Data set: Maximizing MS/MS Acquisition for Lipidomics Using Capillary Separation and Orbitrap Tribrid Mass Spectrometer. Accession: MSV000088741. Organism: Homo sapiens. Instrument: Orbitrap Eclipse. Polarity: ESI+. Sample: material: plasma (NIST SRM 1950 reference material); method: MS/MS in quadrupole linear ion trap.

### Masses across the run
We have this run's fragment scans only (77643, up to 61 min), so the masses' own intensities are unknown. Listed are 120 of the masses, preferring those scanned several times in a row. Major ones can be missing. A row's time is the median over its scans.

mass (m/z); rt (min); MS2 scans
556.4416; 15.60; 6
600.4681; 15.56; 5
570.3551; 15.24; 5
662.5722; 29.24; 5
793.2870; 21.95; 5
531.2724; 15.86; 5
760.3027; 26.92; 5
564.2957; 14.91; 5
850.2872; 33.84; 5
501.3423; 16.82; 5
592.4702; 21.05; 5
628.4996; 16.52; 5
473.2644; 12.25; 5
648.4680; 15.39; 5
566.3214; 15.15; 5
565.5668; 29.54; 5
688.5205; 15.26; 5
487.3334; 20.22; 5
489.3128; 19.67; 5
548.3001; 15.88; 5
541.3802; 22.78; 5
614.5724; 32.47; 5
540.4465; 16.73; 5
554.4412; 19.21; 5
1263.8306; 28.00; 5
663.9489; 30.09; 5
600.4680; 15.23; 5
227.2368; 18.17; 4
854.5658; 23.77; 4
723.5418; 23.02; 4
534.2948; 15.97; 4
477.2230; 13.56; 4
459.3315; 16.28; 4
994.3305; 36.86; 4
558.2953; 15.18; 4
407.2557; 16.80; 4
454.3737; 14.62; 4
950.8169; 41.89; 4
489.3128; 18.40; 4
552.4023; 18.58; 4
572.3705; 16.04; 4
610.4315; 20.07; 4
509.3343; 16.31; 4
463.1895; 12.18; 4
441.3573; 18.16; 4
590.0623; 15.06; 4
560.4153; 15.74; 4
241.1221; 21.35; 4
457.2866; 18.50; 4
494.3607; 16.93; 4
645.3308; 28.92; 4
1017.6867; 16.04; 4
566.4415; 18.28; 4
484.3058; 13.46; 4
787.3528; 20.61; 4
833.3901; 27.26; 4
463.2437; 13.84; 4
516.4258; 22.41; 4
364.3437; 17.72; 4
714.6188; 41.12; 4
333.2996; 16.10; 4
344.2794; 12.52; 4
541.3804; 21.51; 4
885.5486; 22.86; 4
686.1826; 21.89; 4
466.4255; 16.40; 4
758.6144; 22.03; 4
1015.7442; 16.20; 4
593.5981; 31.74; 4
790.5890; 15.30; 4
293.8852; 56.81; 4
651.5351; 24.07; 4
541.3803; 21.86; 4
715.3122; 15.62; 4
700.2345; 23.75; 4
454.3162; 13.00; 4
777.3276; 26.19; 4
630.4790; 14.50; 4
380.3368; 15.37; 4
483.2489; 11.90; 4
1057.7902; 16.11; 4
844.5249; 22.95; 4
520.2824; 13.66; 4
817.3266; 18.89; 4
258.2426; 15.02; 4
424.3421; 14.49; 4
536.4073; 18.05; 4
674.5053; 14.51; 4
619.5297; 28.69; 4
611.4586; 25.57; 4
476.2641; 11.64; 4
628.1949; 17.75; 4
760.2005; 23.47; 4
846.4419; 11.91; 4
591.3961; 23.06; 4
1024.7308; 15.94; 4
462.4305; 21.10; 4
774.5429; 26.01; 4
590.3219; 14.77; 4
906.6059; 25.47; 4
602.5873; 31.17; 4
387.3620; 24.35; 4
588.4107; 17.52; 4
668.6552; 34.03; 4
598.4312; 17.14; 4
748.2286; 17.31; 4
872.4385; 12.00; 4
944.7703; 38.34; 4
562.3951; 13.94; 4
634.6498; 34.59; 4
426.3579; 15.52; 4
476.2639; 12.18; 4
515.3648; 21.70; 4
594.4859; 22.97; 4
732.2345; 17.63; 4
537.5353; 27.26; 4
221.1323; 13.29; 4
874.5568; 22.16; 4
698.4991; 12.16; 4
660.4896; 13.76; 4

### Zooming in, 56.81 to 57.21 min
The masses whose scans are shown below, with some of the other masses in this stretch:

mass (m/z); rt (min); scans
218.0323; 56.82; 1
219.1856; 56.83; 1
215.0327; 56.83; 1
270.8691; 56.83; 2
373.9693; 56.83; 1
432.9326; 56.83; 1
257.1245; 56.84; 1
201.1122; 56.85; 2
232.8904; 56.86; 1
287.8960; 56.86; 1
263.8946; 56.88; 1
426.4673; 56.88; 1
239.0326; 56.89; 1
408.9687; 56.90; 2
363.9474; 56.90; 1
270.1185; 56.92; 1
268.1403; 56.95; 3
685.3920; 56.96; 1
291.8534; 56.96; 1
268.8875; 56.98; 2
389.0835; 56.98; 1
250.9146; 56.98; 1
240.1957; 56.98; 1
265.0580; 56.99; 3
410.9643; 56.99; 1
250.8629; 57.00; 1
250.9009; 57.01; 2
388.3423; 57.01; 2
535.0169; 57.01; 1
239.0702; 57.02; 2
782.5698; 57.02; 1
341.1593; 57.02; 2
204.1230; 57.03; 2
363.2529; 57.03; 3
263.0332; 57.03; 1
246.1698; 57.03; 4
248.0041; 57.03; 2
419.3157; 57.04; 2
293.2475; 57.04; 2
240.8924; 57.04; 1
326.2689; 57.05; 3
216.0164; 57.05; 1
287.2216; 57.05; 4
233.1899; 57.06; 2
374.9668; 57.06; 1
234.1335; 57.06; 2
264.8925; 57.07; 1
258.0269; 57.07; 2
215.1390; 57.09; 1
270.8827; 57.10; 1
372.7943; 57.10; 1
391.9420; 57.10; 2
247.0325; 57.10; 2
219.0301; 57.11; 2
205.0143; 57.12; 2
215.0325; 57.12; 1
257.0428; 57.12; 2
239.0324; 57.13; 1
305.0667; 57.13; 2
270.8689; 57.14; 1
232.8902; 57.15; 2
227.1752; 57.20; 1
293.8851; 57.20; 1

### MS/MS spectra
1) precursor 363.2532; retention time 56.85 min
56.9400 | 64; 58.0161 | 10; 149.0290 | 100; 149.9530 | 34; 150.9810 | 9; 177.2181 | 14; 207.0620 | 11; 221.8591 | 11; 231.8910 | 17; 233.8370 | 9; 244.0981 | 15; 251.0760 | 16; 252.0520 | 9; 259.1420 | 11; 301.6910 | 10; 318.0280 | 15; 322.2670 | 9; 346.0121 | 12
Tentative composition C22H35O4+. Much of the strong signal is not assigned to this ion.

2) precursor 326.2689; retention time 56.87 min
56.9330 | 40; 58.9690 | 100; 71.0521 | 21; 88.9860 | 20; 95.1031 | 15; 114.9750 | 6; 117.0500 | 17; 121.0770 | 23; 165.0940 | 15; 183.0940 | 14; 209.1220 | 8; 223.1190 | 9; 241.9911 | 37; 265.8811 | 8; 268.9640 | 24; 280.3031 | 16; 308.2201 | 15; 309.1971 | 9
Tentative composition C19H36NO3+. Much of the strong signal is not assigned to this ion.

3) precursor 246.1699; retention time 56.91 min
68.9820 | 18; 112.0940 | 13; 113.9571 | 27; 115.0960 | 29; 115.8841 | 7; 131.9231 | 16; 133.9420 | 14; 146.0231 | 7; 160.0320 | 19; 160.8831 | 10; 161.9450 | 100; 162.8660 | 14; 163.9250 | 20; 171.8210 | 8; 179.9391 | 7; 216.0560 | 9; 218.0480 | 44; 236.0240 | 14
Tentative composition C12H24NO4+. Much of the strong signal is not assigned to this ion.

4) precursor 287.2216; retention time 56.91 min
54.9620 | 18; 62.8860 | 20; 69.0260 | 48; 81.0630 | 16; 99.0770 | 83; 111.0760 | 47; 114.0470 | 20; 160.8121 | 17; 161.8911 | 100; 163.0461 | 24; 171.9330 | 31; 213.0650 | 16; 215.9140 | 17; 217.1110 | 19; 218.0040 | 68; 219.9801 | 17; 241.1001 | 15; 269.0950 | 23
Tentative composition C16H31O4+. Much of the strong signal is not assigned to this ion.

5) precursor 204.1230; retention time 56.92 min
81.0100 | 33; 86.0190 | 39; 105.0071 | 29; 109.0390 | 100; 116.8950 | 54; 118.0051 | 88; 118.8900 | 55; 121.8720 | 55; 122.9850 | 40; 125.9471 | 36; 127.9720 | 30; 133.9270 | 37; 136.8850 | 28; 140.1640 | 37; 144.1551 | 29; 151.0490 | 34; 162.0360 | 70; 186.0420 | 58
Tentative composition C9H18NO4+. Much of the strong signal is not assigned to this ion.

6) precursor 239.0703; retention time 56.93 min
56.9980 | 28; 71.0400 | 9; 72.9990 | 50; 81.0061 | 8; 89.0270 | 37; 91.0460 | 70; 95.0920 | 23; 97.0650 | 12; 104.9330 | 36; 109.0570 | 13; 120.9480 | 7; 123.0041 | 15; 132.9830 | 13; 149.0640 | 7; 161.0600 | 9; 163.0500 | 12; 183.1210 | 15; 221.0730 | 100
No formula scored well. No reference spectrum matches.

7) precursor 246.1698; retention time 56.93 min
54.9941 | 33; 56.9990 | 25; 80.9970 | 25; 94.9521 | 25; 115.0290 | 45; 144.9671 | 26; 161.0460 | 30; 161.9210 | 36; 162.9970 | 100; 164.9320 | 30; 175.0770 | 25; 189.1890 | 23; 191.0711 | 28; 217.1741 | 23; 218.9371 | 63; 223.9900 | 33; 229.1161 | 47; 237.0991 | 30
Tentative composition C12H24NO4+. Much of the strong signal is not assigned to this ion.

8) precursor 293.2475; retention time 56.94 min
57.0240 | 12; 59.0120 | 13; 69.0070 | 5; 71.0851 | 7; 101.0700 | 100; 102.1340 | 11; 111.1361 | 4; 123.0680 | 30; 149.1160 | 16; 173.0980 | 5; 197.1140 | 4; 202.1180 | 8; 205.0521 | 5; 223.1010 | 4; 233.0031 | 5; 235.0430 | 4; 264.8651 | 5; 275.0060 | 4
Tentative composition C19H33O2+. This scan alone may not settle the call. Much of the strong signal is not assigned to this ion.

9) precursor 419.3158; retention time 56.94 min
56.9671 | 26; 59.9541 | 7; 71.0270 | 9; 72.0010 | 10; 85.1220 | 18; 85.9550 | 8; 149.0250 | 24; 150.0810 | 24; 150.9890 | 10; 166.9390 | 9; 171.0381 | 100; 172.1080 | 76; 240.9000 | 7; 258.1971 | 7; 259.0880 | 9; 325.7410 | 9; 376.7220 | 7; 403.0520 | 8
Tentative composition C26H43O4+. Much of the strong signal is not assigned to this ion.

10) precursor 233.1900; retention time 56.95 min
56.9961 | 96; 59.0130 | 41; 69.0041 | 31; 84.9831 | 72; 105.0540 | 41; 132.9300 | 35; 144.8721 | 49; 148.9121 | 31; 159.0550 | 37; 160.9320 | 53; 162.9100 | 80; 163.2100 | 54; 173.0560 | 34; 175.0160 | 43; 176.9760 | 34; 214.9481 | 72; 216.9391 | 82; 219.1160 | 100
Tentative composition C16H25O+. Much of the strong signal is not assigned to this ion.

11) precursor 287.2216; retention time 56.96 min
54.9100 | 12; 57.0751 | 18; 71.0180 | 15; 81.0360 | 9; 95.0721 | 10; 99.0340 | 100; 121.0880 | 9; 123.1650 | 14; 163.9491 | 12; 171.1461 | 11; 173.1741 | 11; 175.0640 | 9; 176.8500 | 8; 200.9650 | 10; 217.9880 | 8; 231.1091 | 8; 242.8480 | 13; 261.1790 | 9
Tentative composition C16H31O4+. Much of the strong signal is not assigned to this ion.

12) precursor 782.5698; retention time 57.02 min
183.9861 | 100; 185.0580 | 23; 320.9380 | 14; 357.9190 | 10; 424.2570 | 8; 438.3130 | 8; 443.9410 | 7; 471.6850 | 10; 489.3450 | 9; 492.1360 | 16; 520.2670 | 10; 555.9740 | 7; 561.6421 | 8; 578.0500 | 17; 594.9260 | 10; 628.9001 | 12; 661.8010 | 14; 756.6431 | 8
Tentative composition C44H81NO8P+.

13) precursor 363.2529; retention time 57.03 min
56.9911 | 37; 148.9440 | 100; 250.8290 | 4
Ion formula C22H35O4+; adduct and structure open. This scan alone may not settle the call. Much of the strong signal is not assigned to this ion.

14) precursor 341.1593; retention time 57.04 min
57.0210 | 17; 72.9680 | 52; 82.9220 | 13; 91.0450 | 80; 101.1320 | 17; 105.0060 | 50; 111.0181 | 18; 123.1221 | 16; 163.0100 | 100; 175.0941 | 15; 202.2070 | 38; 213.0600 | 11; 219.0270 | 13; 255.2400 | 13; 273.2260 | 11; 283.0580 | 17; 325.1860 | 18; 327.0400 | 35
No formula scored well. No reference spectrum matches.

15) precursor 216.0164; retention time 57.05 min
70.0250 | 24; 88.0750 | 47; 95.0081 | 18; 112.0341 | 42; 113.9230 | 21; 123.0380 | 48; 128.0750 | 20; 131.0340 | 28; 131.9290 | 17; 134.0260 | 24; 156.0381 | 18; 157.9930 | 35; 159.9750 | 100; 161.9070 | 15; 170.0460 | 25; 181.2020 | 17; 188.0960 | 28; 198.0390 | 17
No formula scored well. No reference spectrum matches.

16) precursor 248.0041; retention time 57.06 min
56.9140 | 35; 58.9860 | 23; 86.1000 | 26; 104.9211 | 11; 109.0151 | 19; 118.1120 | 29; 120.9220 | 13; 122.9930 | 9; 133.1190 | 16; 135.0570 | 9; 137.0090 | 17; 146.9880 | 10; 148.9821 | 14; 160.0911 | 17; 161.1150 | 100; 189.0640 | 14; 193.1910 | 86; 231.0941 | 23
No formula scored well. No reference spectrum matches.

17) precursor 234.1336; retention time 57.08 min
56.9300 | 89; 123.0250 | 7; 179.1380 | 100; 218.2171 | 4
Tentative composition C10H20NO5+. Much of the strong signal is not assigned to this ion.

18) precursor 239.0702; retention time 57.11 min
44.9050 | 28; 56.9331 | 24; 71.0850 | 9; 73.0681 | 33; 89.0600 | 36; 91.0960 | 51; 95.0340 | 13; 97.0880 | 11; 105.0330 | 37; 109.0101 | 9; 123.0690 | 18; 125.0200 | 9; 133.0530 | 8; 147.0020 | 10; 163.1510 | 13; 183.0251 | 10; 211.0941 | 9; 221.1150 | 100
Tentative composition C15H11O3+. Much of the strong signal is not assigned to this ion.

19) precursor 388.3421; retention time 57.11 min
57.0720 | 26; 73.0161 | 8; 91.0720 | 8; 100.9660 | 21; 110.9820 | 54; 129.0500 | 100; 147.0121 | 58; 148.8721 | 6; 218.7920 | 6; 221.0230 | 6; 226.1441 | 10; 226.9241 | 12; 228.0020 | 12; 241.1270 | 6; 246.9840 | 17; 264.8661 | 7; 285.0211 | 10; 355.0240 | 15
Tentative composition C22H46NO4+. Much of the strong signal is not assigned to this ion.

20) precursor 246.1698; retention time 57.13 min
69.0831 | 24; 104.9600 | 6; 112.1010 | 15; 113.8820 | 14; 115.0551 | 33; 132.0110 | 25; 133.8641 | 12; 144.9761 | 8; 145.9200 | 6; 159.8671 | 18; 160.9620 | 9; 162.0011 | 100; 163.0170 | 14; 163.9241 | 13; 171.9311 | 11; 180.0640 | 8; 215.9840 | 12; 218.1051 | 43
Tentative composition C12H24NO4+. This scan alone may not settle the call. Much of the strong signal is not assigned to this ion.

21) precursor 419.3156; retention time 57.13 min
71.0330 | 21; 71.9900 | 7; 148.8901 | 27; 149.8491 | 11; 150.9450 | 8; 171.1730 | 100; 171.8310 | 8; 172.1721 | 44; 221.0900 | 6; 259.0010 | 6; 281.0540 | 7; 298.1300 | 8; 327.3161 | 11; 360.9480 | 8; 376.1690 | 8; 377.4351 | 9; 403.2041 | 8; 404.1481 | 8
Tentative composition C26H43O4+.

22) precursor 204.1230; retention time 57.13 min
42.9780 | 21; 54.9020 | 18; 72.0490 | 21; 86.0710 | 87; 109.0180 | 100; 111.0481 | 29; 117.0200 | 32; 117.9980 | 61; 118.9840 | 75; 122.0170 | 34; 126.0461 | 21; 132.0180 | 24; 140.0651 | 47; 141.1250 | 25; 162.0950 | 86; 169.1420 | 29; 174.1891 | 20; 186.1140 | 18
Tentative composition C9H18NO4+. Much of the strong signal is not assigned to this ion.

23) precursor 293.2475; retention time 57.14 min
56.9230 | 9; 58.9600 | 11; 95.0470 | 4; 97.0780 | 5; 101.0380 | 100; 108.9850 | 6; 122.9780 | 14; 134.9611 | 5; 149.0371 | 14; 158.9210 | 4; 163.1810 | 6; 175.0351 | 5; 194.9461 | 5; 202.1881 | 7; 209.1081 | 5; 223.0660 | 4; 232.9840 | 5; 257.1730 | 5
Tentative composition C19H33O2+.
Assigned peaks: 101.0380 C8H5+

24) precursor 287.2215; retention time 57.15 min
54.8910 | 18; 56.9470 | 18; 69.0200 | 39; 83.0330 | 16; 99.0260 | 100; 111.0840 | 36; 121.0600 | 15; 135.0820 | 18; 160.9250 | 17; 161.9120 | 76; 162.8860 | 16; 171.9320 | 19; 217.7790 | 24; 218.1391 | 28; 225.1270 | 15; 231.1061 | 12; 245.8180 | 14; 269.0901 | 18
Tentative composition C16H31O4+. Much of the strong signal is not assigned to this ion.

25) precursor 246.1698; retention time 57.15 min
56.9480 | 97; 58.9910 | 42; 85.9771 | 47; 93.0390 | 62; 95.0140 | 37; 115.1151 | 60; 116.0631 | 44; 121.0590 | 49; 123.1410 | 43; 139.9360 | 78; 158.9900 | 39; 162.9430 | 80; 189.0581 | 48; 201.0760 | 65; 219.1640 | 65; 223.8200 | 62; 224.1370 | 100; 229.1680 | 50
Tentative composition C12H24NO4+. Much of the strong signal is not assigned to this ion.

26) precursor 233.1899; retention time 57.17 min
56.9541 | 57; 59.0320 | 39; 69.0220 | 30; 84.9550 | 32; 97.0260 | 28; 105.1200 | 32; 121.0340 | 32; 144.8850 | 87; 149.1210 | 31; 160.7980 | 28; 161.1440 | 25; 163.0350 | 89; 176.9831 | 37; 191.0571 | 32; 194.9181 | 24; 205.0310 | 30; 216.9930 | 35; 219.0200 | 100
Tentative composition C16H25O+. Much of the strong signal is not assigned to this ion.

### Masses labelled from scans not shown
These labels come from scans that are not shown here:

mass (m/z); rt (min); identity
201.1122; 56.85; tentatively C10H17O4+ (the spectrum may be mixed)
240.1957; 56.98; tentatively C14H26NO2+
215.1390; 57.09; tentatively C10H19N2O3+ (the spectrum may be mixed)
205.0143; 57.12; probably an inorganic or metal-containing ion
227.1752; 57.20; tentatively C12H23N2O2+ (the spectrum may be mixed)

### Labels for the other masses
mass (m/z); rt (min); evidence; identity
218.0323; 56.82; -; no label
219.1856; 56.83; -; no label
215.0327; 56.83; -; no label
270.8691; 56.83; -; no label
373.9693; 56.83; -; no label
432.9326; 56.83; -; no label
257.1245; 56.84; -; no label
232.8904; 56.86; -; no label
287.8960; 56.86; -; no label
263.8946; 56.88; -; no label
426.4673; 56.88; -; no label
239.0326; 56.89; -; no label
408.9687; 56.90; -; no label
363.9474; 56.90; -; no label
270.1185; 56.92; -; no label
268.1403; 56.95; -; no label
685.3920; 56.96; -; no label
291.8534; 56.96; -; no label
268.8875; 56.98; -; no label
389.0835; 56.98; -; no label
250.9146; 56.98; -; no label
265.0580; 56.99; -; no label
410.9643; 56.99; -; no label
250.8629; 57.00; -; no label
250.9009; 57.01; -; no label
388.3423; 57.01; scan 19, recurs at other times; tentatively C22H46NO4+ (the spectrum may be mixed) (perhaps background, or a peak's tail)
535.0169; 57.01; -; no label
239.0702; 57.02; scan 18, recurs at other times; tentatively C15H11O3+ (the spectrum may be mixed) (perhaps background, or a peak's tail)
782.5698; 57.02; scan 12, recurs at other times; tentatively C44H81NO8P+ (perhaps background, or a peak's tail)
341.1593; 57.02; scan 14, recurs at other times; no label (perhaps background, or a peak's tail)
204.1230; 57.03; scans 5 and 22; tentatively C9H18NO4+ (the spectrum may be mixed)
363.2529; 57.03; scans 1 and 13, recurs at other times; tentatively C22H35O4+ (the spectrum may be mixed) (perhaps background, or a peak's tail)
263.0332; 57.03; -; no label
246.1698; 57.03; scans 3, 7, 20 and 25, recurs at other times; tentatively C12H24NO4+ (the spectrum may be mixed) (perhaps background, or a peak's tail)
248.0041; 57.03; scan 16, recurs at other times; no label (perhaps background, or a peak's tail)
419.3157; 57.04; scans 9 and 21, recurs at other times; tentatively C26H43O4+ (the spectrum may be mixed) (perhaps background, or a peak's tail)
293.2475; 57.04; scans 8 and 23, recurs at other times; tentatively C19H33O2+ (the spectrum may be mixed) (perhaps background, or a peak's tail)
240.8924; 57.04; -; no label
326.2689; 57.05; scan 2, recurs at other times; tentatively C19H36NO3+ (the spectrum may be mixed) (perhaps background, or a peak's tail)
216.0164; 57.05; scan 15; no label
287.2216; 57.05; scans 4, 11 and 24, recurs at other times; tentatively C16H31O4+ (the spectrum may be mixed) (perhaps background, or a peak's tail)
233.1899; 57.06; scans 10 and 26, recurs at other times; tentatively C16H25O+ (the spectrum may be mixed) (perhaps background, or a peak's tail)
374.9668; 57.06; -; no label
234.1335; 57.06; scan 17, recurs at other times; tentatively C10H20NO5+ (the spectrum may be mixed) (perhaps background, or a peak's tail)
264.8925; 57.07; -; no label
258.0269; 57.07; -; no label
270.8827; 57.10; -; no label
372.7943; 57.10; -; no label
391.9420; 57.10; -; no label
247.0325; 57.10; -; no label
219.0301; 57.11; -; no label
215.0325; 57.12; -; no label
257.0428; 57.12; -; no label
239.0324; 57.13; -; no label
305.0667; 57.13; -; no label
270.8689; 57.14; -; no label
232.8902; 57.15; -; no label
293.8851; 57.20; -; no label